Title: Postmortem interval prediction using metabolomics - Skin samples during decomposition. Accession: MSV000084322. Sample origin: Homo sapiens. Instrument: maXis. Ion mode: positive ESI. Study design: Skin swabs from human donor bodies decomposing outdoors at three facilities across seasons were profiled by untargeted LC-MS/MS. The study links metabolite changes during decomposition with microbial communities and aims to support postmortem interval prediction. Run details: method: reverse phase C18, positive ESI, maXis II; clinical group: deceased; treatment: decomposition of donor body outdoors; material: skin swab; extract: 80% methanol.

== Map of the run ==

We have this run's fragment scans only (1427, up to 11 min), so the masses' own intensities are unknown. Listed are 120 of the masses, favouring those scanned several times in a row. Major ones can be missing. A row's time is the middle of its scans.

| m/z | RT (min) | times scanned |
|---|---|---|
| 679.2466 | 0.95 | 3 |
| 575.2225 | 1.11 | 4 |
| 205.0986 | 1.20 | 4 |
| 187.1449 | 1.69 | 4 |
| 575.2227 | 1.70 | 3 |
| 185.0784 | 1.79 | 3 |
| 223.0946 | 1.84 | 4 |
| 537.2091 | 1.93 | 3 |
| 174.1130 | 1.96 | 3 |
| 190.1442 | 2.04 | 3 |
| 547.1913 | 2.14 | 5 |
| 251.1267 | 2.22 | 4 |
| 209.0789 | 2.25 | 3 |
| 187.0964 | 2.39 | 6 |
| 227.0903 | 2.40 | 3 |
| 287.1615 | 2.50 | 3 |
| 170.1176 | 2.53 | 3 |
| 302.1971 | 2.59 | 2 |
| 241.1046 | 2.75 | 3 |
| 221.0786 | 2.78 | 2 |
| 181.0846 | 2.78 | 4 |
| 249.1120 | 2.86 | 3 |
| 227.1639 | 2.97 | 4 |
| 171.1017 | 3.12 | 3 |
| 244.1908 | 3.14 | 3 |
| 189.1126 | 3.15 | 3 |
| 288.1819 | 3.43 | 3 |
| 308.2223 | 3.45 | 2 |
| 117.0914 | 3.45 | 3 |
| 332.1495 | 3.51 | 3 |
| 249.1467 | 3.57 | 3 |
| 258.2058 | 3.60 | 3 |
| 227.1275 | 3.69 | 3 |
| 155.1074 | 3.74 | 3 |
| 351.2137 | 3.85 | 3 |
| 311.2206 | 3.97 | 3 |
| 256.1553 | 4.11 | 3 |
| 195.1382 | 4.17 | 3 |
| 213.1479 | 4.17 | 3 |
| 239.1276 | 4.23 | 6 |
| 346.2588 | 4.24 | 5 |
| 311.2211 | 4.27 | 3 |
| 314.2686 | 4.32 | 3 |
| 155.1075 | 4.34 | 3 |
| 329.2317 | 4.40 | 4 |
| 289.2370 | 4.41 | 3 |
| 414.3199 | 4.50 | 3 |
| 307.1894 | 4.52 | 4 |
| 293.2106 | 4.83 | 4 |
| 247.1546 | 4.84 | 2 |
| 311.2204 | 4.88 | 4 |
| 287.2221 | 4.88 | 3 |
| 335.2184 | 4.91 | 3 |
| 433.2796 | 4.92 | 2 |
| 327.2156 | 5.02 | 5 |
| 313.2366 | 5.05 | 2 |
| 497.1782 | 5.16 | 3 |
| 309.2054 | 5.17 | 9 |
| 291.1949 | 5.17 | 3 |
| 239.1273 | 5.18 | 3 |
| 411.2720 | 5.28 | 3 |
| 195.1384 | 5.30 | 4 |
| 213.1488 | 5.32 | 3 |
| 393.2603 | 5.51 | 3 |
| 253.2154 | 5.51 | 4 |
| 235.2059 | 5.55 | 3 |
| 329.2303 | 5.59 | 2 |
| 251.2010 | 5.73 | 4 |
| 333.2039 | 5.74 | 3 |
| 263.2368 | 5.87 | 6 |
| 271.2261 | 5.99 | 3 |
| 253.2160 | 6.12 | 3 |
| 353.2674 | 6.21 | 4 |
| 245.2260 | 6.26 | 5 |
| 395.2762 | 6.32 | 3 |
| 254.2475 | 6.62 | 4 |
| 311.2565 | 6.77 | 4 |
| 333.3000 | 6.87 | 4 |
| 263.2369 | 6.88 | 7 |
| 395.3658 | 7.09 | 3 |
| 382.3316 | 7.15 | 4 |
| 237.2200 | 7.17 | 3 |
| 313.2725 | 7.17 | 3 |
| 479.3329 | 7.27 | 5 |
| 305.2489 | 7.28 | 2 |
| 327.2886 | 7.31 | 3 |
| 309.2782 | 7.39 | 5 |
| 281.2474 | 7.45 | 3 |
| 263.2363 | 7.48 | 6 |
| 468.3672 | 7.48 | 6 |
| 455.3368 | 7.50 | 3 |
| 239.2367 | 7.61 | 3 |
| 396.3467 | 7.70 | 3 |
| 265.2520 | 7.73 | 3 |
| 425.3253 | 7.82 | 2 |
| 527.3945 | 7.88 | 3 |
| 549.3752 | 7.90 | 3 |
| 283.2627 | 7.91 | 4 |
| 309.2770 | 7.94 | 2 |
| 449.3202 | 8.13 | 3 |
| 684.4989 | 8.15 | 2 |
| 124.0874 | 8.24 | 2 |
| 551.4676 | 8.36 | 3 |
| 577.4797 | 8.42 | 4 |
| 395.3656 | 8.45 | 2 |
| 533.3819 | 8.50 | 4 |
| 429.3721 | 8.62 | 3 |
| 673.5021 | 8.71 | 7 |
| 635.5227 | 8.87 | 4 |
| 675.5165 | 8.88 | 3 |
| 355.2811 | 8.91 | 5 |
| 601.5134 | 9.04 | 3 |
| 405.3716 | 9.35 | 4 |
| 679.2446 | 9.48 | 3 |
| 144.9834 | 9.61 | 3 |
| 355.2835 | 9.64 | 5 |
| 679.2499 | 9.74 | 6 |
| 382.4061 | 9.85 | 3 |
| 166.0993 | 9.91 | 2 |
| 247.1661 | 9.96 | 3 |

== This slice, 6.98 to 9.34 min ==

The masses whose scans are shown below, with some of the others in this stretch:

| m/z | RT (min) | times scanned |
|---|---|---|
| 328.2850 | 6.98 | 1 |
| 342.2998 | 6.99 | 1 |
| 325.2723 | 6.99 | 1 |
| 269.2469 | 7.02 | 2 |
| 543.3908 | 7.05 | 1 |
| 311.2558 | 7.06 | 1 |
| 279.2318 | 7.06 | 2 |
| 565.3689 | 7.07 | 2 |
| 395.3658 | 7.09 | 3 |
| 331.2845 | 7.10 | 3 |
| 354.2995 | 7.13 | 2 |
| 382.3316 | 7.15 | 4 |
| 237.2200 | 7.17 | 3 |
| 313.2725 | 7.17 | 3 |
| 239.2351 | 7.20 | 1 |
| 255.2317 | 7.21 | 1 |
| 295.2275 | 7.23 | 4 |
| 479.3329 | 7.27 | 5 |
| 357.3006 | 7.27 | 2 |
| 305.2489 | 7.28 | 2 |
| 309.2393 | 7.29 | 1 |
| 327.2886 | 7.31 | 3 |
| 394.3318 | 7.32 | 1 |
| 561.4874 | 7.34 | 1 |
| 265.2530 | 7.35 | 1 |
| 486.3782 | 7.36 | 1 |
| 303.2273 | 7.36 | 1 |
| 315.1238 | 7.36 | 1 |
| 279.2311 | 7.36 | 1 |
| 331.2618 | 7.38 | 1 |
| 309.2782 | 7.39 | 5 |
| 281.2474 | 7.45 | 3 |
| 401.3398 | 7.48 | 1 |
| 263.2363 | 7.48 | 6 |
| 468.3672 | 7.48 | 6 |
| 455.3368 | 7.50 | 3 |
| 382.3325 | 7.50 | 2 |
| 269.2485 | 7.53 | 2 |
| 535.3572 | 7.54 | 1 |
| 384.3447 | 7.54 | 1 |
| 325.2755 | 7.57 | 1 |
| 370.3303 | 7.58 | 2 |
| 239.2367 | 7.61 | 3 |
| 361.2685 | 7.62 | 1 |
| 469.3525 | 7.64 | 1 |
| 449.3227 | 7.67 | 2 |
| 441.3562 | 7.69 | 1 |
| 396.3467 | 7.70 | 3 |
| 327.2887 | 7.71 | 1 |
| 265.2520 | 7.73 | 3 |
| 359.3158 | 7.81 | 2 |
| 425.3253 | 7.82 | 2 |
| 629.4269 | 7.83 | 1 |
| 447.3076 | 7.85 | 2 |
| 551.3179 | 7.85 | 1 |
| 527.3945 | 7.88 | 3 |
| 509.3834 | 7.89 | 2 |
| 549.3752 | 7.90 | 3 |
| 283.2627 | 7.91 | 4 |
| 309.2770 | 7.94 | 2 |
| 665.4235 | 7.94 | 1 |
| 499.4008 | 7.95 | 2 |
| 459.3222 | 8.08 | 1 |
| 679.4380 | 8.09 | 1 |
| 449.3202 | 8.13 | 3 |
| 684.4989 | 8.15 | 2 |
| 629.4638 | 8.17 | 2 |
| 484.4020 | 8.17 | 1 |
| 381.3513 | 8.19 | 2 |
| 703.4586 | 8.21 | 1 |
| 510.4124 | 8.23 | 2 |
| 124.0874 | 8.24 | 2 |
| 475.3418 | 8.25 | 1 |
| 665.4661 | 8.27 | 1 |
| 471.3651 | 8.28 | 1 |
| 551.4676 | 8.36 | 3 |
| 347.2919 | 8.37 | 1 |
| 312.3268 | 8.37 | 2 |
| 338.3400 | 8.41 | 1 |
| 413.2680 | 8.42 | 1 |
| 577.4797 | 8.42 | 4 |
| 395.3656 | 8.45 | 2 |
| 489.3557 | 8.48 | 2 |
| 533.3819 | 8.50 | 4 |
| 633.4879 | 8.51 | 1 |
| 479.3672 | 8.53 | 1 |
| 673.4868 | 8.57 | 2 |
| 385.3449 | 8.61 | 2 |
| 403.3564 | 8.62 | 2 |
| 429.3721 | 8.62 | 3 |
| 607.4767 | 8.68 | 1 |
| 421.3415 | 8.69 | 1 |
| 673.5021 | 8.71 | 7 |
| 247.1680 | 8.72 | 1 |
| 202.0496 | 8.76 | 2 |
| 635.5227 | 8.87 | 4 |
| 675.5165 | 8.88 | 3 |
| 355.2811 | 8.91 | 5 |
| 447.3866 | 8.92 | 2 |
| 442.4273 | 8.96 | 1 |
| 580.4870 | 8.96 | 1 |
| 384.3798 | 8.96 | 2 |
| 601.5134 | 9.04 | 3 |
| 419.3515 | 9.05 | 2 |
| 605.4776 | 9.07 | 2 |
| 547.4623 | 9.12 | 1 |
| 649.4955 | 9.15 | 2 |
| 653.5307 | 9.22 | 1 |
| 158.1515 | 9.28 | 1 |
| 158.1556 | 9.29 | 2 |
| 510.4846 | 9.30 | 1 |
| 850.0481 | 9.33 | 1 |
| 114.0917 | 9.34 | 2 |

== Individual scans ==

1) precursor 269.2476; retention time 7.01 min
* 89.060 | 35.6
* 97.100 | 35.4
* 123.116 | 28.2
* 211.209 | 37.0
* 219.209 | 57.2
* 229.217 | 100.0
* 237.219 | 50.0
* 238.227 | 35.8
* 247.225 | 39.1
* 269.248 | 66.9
Best ion formula, uncertain: C17H33O2+. Estimated probability 0.81.
Peaks:
- 97.100: C7H13+ (C10H20O2 lost)
- 123.116: C9H15+ (C8H18O2 lost)
- 219.209: C16H27+
- 229.217: C14H29O2+ (C3H4 lost)
- 237.219: C16H29O+ (CH4O lost)
- 269.248: precursor

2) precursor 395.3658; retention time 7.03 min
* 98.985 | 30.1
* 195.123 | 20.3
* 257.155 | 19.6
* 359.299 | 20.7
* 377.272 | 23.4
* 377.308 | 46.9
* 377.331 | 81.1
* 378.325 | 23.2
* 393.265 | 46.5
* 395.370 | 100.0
Best ion formula, uncertain: C29H47+. This scan alone may not settle the call. Much of the strong signal is not assigned to this ion.

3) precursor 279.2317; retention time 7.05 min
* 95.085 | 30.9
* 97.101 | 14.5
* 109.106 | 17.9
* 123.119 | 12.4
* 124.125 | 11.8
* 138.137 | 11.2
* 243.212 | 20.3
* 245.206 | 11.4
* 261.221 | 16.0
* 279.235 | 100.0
Best ion formula, uncertain: C18H31O2+.

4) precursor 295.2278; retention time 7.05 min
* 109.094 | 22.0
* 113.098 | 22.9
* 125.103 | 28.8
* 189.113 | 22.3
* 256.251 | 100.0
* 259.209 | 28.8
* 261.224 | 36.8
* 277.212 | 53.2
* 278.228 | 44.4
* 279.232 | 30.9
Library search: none. No confident formula. Neutral losses: 2 H2O to 259.209. Low-mass fragments fit 113.098 C7H13O+.

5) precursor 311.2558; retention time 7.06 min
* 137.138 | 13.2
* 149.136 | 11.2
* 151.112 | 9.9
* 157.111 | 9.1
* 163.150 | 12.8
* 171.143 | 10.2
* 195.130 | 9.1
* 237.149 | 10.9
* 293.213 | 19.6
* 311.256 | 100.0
Best ion formula, uncertain: C19H35O3+. This scan alone may not settle the call.

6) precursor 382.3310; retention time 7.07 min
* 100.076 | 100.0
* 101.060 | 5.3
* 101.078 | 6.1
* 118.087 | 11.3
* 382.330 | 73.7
Tentatively the lipid FA 18:1 amide of valine (C23H43NO3, [M+H]+). Estimated probability 0.51.
Peaks:
- 100.076: C5H10NO+
- 101.060: C5H9O2+
- 118.087: C5H12NO2+
- 382.330: precursor

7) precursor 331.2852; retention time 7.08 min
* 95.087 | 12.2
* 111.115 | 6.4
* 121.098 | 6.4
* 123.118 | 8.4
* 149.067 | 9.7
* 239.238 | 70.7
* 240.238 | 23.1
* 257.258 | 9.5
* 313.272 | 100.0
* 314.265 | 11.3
Ion C19H39O4+, likely [M+H]+ of C19H38O4; structure open. Estimated probability 0.92.
Peaks:
- 95.087: C7H11+
- 123.118: C9H15+
- 239.238: C16H31O+ (C3H8O3 lost)
- 313.272: C19H37O3+ (H2O lost)

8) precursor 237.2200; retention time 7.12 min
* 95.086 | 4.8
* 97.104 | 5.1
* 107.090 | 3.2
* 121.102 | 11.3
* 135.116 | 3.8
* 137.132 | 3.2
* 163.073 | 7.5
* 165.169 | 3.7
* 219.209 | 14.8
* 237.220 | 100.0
Ion formula C16H29O+; adduct and structure open. Estimated probability 1.00.
Peaks:
- 95.086: C7H11+ (C9H18O lost)
- 121.102: C9H13+ (C7H16O lost)
- 135.116: C10H15+ (C6H14O lost)
- 137.132: C10H17+ (C6H12O lost)
- 219.209: C16H27+ (H2O lost)
- 237.220: precursor

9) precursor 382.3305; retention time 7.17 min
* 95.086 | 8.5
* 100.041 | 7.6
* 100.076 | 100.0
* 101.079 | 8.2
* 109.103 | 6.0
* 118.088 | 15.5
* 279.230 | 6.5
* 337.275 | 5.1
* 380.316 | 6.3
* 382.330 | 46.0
Ion C23H44NO3+, likely [M+H]+ of C23H43NO3; structure open. Estimated probability 0.97.
Peaks:
- 95.086: C7H11+
- 100.041: C4H6NO2+
- 100.076: C5H10NO+
- 109.103: C8H13+
- 118.088: C5H12NO2+
- 279.230: C18H31O2+ (C5H13NO lost)
- 337.275: C21H37O3+ (C2H7N lost)
- 382.330: precursor

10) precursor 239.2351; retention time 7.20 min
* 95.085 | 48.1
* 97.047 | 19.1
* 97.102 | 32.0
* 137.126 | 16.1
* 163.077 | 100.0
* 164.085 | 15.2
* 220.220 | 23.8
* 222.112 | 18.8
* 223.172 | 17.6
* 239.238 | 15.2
Best ion formula, uncertain: C16H31O+. Possibly formed in the source. Much of the strong signal is not assigned to this ion.

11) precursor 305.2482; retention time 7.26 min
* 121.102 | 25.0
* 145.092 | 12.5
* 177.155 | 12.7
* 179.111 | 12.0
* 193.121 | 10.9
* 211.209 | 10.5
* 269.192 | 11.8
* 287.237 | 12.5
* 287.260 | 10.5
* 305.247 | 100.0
Ion formula C20H33O2+; adduct and structure open.

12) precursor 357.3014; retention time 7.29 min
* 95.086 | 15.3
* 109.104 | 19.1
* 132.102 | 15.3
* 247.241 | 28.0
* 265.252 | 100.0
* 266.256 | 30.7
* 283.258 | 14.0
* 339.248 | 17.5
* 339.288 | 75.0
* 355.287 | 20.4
Ion C21H41O4+, likely [M+H]+ of C21H40O4; structure open. Estimated probability 0.94.
Peaks:
- 95.086: C7H11+
- 247.241: C18H31+
- 265.252: C18H33O+ (C3H8O3 lost)
- 339.288: C21H39O3+ (H2O lost)

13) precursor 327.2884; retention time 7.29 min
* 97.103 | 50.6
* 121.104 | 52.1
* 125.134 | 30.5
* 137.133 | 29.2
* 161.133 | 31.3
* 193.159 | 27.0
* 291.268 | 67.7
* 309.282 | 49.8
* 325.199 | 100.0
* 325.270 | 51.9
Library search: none. No confident formula. Neutral losses: 2 H2O to 291.268. Low-mass fragments fit 125.134 C9H17+, 97.103 C7H13+.

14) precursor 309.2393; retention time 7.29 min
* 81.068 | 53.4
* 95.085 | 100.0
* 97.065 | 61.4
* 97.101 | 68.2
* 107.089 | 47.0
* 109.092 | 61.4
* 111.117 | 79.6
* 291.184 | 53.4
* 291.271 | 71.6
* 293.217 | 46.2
Best ion formula, uncertain: C19H33O3+. This scan alone may not settle the call. Much of the strong signal is not assigned to this ion.

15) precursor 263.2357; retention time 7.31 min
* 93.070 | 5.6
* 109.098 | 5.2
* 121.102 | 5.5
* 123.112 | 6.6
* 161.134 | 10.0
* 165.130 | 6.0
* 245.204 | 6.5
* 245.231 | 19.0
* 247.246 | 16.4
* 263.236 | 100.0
Ion formula C18H31O+; adduct and structure open.

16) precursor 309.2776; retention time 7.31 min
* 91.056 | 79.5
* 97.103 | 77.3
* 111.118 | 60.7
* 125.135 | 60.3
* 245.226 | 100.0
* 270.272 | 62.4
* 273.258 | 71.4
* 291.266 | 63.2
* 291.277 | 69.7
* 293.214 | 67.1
Best ion formula, uncertain: C20H37O2+. Much of the strong signal is not assigned to this ion.

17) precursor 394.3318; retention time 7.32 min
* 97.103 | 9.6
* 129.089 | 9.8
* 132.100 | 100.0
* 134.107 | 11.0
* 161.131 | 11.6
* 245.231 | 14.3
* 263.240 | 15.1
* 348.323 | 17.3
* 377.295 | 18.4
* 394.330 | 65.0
Tentatively the lipid FA 18:2 amide of leucine (C24H43NO3, [M+H]+). Estimated probability 0.57.
Peaks:
- 97.103: C7H13+
- 129.089: C7H13O2+
- 132.100: C6H14NO2+
- 263.240: C18H31O+ (C6H13NO2 lost)
- 348.323: C23H42NO+ (CH2O2 lost)
- 394.330: precursor

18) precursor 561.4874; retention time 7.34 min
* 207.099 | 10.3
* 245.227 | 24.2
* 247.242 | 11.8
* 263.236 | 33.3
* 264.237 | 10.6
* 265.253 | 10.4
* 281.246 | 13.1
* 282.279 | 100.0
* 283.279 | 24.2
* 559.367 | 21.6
Best ion formula, uncertain: C36H65O4+. Much of the strong signal is not assigned to this ion.

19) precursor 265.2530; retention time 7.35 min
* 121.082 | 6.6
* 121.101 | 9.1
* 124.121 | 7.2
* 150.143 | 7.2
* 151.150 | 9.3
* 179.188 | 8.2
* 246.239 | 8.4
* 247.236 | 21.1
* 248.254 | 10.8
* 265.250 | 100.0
Ion formula C18H33O+; adduct and structure open. This scan alone may not settle the call.

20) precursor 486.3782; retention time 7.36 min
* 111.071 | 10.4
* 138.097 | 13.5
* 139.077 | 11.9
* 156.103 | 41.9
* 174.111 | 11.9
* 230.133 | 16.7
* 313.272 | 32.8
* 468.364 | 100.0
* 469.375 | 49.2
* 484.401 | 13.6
Best ion formula, uncertain: C27H52NO6+. Estimated probability 0.55.
Peaks:
- 156.103: C8H14NO2+
- 174.111: C8H16NO3+
- 313.272: C19H37O3+ (C8H15NO3 lost)
- 468.364: C27H50NO5+ (H2O lost)

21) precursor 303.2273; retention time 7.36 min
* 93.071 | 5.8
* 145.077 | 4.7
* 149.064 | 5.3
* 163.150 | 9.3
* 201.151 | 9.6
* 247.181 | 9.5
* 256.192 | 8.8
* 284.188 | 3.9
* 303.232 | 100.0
Ion formula C18H32NaO2+; adduct and structure open. Another ion of the same compound would help confirm this.

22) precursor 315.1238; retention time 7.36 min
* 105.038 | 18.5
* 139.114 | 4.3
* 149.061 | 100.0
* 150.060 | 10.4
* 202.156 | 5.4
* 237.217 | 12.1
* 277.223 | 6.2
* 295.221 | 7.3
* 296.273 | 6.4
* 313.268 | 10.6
Tentatively Diethylene glycol dibenzoate, O=C(OCCOCCOC(=O)c1ccccc1)c1ccccc1 (C18H18O5, [M+H]+). Estimated probability 0.54.
Ranked candidates for C18H18O5 [M+H]+:
- Diethylene glycol dibenzoate, O=C(OCCOCCOC(=O)c1ccccc1)c1ccccc1 (54%)
- none of these (46%)
Peaks:
- 149.061: C9H9O2+ (C9H10O3 lost)

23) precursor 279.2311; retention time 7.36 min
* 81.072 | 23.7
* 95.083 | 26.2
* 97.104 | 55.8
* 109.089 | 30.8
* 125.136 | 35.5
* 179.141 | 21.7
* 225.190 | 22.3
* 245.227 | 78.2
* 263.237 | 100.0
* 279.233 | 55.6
Ion formula C18H31O2+; adduct and structure open. Much of the strong signal is not assigned to this ion.

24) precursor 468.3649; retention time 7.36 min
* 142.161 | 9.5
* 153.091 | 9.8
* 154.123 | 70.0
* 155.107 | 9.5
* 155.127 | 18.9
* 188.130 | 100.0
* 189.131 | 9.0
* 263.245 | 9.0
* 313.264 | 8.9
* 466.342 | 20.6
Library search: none. No confident formula.

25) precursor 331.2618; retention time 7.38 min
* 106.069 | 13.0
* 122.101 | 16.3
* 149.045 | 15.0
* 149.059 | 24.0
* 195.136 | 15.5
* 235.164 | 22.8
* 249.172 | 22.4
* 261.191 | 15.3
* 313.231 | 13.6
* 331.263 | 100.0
Ion formula C20H36NaO2+; adduct and structure open. Another ion of the same compound would help confirm this. Much of the strong signal is not assigned to this ion.

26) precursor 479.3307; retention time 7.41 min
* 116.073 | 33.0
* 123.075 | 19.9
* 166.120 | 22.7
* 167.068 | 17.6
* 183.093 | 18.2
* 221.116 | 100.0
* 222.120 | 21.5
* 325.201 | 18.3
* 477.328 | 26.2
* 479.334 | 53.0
Ion C26H48NaO6+, likely [M+Na]+ of C26H48O6; structure open. This scan alone may not settle the call. Estimated probability 0.73.
Peaks:
- 167.068: C7H12NaO3+
- 479.334: precursor

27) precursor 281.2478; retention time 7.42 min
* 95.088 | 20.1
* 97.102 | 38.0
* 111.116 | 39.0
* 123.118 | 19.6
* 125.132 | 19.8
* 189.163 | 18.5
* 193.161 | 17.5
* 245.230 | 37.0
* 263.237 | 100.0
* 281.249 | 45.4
Ion formula C18H33O2+; adduct and structure open. Estimated probability 0.98.
Peaks:
- 97.102: C7H13+ (C11H20O2 lost)
- 111.116: C8H15+ (C10H18O2 lost)
- 123.118: C9H15+ (C9H18O2 lost)
- 125.132: C9H17+ (C9H16O2 lost)
- 263.237: C18H31O+ (H2O lost)
- 281.249: precursor

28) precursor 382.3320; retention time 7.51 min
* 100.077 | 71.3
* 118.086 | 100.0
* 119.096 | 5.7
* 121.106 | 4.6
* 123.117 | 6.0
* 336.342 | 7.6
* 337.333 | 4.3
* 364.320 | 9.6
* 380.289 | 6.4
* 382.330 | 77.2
Ion C23H44NO3+, likely [M+H]+ of C23H43NO3; structure open. Estimated probability 0.82.
Peaks:
- 100.077: C5H10NO+
- 118.086: C5H12NO2+
- 123.117: C9H15+
- 364.320: C23H42NO2+ (H2O lost)
- 382.330: precursor

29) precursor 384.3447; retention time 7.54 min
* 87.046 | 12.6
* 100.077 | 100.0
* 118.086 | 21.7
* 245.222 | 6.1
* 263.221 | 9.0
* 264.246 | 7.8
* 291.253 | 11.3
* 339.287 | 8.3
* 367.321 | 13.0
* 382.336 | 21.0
Ion C23H46NO3+, likely [M+H]+ of C23H45NO3; structure open. Estimated probability 0.95.
Ranked candidates for C23H45NO3 [M+H]+:
- 5-(octadecanoylamino)pentanoic acid, CCCCCCCCCCCCCCCCCC(=O)NCCCCC(=O)O (in silico) (11%)
- none of these (89%)
Peaks:
- 87.046: C4H7O2+
- 100.077: C5H10NO+
- 118.086: C5H12NO2+
- 339.287: C21H39O3+ (C2H7N lost)
- 367.321: C23H43O3+ (NH3 lost)

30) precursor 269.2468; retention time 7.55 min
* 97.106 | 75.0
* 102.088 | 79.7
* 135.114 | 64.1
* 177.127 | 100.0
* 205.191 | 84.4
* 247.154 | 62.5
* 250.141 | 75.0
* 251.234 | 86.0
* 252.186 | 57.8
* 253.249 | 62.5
Best ion formula, uncertain: C17H33O2+. Much of the strong signal is not assigned to this ion.

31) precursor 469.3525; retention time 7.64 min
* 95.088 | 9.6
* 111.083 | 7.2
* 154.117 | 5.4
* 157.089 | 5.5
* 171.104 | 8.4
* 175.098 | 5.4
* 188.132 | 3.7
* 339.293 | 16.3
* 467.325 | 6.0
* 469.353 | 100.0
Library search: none. No confident formula.

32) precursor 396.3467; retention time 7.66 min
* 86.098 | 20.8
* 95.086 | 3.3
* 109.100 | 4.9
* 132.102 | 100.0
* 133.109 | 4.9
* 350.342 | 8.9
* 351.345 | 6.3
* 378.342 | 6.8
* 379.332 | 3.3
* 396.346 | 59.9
Level 3: C24H45NO3 | [M+H]+ | FA 18:1 amide of leucine or isomer. The chain is known only by its carbons and double bonds. Class: N-acyl amide.
Peaks:
- 86.098: C5H12N+
- 132.102: C6H14NO2+
- 350.342: C23H44NO+ (CH2O2 lost)
- 396.346: precursor

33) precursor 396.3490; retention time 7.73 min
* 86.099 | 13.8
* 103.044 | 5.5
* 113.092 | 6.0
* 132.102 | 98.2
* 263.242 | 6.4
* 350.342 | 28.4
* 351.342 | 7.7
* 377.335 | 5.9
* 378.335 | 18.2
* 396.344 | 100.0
Ion C24H46NO3+, likely [M+H]+ of C24H45NO3; structure open. Estimated probability 0.92. Class: Carboxylic acids and derivatives.
Peaks:
- 132.102: C6H14NO2+
- 350.342: C23H44NO+ (CH2O2 lost)
- 378.335: C24H44NO2+ (H2O lost)
- 396.344: precursor

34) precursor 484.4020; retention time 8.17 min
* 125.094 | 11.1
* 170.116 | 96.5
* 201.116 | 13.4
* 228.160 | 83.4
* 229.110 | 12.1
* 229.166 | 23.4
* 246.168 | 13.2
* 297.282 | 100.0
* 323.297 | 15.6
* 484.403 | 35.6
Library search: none. Candidate ion formulas, none certain: C28H54NO5+ 0.15.

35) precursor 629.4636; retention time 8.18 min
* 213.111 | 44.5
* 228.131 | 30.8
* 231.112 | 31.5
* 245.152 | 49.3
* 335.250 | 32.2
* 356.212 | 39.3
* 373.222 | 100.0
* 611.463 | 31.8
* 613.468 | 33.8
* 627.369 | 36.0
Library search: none. No confident formula.

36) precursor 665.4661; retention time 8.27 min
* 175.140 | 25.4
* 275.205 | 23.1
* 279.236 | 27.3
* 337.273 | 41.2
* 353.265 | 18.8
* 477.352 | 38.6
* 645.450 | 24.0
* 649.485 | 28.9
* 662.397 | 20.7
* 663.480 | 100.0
Best ion formula, uncertain: C36H66NaO9+. Another ion of the same compound would help confirm this.

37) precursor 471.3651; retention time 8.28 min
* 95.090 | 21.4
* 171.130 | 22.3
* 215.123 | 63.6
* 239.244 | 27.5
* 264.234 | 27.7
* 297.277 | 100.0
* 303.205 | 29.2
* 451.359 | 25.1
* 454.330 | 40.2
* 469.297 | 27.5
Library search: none. No confident formula. Neutral losses: HF to 451.359.

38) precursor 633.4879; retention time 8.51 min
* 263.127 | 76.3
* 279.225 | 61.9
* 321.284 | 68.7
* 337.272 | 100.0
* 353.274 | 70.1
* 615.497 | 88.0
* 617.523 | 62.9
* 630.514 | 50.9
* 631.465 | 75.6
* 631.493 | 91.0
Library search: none. No confident formula.

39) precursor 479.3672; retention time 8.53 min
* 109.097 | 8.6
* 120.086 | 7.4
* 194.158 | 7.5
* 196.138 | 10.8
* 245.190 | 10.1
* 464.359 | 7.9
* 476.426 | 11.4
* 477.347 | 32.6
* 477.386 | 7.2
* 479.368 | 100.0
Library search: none. No confident formula.

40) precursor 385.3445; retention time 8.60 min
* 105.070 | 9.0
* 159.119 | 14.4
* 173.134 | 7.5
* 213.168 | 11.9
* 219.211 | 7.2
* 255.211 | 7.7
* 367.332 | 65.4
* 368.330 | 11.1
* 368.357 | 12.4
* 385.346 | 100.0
Ion formula C27H45O+; adduct and structure open. Estimated probability 0.99. Class: Steroids and steroid derivatives.
Ranked candidates for C27H44O [M+H]+:
- Previtamin D3, CC1=C(C=CC2=CCCC3(C)C2CCC3C(C)CCCC(C)C)CC(O)CC1 (13%)
- none of these (87%)
Peaks:
- 105.070: C8H9+
- 173.134: C13H17+
- 219.211: C16H27+ (C11H18O lost)
- 255.211: C19H27+ (C8H18O lost)
- 367.332: C27H43+ (H2O lost)
- 385.346: precursor

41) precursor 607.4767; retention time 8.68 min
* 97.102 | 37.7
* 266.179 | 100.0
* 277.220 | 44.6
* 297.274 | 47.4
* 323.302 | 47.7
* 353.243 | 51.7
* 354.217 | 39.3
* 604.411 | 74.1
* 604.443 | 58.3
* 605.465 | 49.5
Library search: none. No confident formula. Low-mass fragments fit 97.102 C7H13+.

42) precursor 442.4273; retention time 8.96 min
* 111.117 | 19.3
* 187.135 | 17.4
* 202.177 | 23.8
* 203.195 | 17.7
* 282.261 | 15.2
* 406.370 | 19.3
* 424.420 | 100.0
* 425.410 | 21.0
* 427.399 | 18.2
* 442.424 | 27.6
Best ion formula, uncertain: C27H56NO3+.

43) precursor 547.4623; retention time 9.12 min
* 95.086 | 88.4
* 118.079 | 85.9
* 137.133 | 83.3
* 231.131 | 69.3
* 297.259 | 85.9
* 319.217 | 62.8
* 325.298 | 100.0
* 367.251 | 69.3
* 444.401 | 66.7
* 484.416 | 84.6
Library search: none. No confident formula. Low-mass fragments fit 137.133 C10H17+, 95.086 C7H11+.

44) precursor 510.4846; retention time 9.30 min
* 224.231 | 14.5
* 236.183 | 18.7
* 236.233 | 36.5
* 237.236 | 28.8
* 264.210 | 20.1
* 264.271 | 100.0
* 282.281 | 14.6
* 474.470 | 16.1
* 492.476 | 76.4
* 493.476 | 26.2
ceramide; Cer 18:1;O2/14:0; C32H63NO3; [M+H]+.
Peaks:
- 264.271: C18H34N+
- 282.281: C18H36NO+
- 474.470: C32H60NO+ (2 H2O lost)
- 492.476: C32H62NO2+ (H2O lost)

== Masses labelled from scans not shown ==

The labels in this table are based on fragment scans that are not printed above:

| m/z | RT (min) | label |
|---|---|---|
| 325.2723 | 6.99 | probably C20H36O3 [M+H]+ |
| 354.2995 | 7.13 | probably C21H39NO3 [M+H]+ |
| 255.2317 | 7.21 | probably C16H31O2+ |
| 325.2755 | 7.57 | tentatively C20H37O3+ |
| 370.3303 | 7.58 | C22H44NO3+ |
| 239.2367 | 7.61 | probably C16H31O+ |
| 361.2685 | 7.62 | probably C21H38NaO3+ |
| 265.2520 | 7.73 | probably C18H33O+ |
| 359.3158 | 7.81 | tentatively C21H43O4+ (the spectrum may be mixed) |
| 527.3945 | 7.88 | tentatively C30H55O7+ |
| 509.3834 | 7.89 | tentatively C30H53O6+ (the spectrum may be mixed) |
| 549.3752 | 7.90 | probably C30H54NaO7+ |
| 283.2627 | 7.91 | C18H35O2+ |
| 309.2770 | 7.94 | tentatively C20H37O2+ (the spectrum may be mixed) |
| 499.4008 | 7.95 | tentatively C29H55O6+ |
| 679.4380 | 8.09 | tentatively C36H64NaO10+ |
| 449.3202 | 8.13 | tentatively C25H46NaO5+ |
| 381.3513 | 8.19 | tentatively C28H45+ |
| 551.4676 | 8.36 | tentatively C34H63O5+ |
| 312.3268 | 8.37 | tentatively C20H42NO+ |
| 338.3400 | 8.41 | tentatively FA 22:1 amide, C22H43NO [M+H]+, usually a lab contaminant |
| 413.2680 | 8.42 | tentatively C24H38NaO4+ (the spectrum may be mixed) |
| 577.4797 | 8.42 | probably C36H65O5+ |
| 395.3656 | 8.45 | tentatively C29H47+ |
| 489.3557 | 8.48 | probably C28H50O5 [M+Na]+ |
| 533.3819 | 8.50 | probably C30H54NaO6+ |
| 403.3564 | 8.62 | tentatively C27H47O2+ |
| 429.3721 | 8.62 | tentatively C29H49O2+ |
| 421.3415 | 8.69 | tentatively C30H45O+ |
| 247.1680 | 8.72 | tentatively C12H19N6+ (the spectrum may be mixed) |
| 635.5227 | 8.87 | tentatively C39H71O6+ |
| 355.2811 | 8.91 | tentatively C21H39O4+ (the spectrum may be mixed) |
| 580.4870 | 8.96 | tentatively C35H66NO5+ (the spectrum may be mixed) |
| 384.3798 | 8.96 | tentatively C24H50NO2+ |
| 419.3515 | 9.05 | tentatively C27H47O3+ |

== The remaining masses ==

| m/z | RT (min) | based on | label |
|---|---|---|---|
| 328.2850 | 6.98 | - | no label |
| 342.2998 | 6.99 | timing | probably [M+NH4]+ of the molecule that gives 325.2723 (C20H36O3) |
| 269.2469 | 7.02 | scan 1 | tentatively C17H33O2+ |
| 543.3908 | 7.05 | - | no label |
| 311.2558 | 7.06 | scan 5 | tentatively C19H35O3+ |
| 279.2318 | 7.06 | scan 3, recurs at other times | tentatively C18H31O2+ (perhaps background, or a peak's tail) |
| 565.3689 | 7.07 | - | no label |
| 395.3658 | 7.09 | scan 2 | tentatively C29H47+ (the spectrum may be mixed) |
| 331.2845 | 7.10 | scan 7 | probably C19H38O4 [M+H]+ |
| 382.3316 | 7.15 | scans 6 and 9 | tentatively FA 18:1 amide of valine, C23H43NO3 [M+H]+ |
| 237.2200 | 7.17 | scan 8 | C16H29O+ |
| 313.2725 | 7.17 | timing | probably [M+H-H2O]+ of the molecule that gives 331.2845 (C19H38O4) |
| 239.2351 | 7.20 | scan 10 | tentatively C16H31O+ (the spectrum may be mixed) |
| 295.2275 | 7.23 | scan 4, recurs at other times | no label (perhaps background, or a peak's tail) |
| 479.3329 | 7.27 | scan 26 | probably C26H48O6 [M+Na]+ |
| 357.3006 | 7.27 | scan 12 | probably C21H40O4 [M+H]+ |
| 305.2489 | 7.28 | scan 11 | probably C20H33O2+ |
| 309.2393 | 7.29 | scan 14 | tentatively C19H33O3+ (the spectrum may be mixed) |
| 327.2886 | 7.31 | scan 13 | no label |
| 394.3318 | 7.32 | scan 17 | tentatively FA 18:2 amide of leucine, C24H43NO3 [M+H]+ |
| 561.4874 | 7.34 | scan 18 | tentatively C36H65O4+ (the spectrum may be mixed) |
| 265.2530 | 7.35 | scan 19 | probably C18H33O+ |
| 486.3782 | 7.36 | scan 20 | tentatively C27H52NO6+ |
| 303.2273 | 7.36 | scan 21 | probably C18H32NaO2+ |
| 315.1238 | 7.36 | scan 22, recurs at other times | tentatively Diethylene glycol dibenzoate, C18H18O5 [M+H]+, usually a lab contaminant (perhaps background, or a peak's tail) |
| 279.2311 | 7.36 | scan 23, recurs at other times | probably C18H31O2+ (the spectrum may be mixed) (perhaps background, or a peak's tail) |
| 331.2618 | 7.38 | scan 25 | probably C20H36NaO2+ (the spectrum may be mixed) |
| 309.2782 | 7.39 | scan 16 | tentatively C20H37O2+ (the spectrum may be mixed) |
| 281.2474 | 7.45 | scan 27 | C18H33O2+ |
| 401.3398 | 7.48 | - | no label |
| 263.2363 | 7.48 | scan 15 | probably C18H31O+ |
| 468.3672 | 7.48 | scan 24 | no label |
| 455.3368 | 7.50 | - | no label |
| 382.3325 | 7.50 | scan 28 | probably C23H43NO3 [M+H]+ |
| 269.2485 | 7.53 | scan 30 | tentatively C17H33O2+ (the spectrum may be mixed) |
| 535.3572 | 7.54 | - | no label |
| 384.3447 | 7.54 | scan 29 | probably C23H45NO3 [M+H]+ |
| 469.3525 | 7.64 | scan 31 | no label |
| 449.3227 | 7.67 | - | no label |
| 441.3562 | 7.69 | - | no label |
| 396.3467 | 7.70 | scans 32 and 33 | tentatively FA 18:1 amide of leucine or an isomer, C24H45NO3 [M+H]+ |
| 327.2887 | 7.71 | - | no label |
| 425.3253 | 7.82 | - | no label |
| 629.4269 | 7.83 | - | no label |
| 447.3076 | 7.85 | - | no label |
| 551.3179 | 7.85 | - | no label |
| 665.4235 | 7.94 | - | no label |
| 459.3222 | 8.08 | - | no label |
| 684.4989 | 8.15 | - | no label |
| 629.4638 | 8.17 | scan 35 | no label |
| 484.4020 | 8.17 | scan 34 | no label |
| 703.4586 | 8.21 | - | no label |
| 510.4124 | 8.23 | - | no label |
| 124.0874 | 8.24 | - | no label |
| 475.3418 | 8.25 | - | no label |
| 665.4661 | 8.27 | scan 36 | tentatively C36H66NaO9+ |
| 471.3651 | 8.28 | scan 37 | no label |
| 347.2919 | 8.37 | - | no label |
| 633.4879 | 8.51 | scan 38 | no label |
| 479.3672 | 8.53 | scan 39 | no label |
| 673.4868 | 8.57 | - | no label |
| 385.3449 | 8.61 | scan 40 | C27H45O+ |
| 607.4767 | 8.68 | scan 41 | no label |
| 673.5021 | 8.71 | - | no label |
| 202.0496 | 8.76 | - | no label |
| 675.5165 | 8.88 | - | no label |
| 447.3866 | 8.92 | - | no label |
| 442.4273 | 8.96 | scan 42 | tentatively C27H56NO3+ |
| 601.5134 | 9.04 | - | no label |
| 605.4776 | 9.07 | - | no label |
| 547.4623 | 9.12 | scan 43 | no label |
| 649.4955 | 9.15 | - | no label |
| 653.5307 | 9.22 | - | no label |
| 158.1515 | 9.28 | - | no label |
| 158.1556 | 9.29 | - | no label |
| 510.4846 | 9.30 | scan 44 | Cer 18:1;O2/14:0, C32H63NO3 [M+H]+ |
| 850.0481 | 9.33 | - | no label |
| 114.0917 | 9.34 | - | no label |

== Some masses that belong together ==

- At 6.99 min, 2 masses probably come from one molecule, C20H36O3: 325.2723 [M+H]+ and 342.2998 [M+NH4]+.
- At 7.10 min, 2 masses probably come from one molecule, C19H38O4: 331.2845 [M+H]+ and 313.2725 [M+H-H2O]+.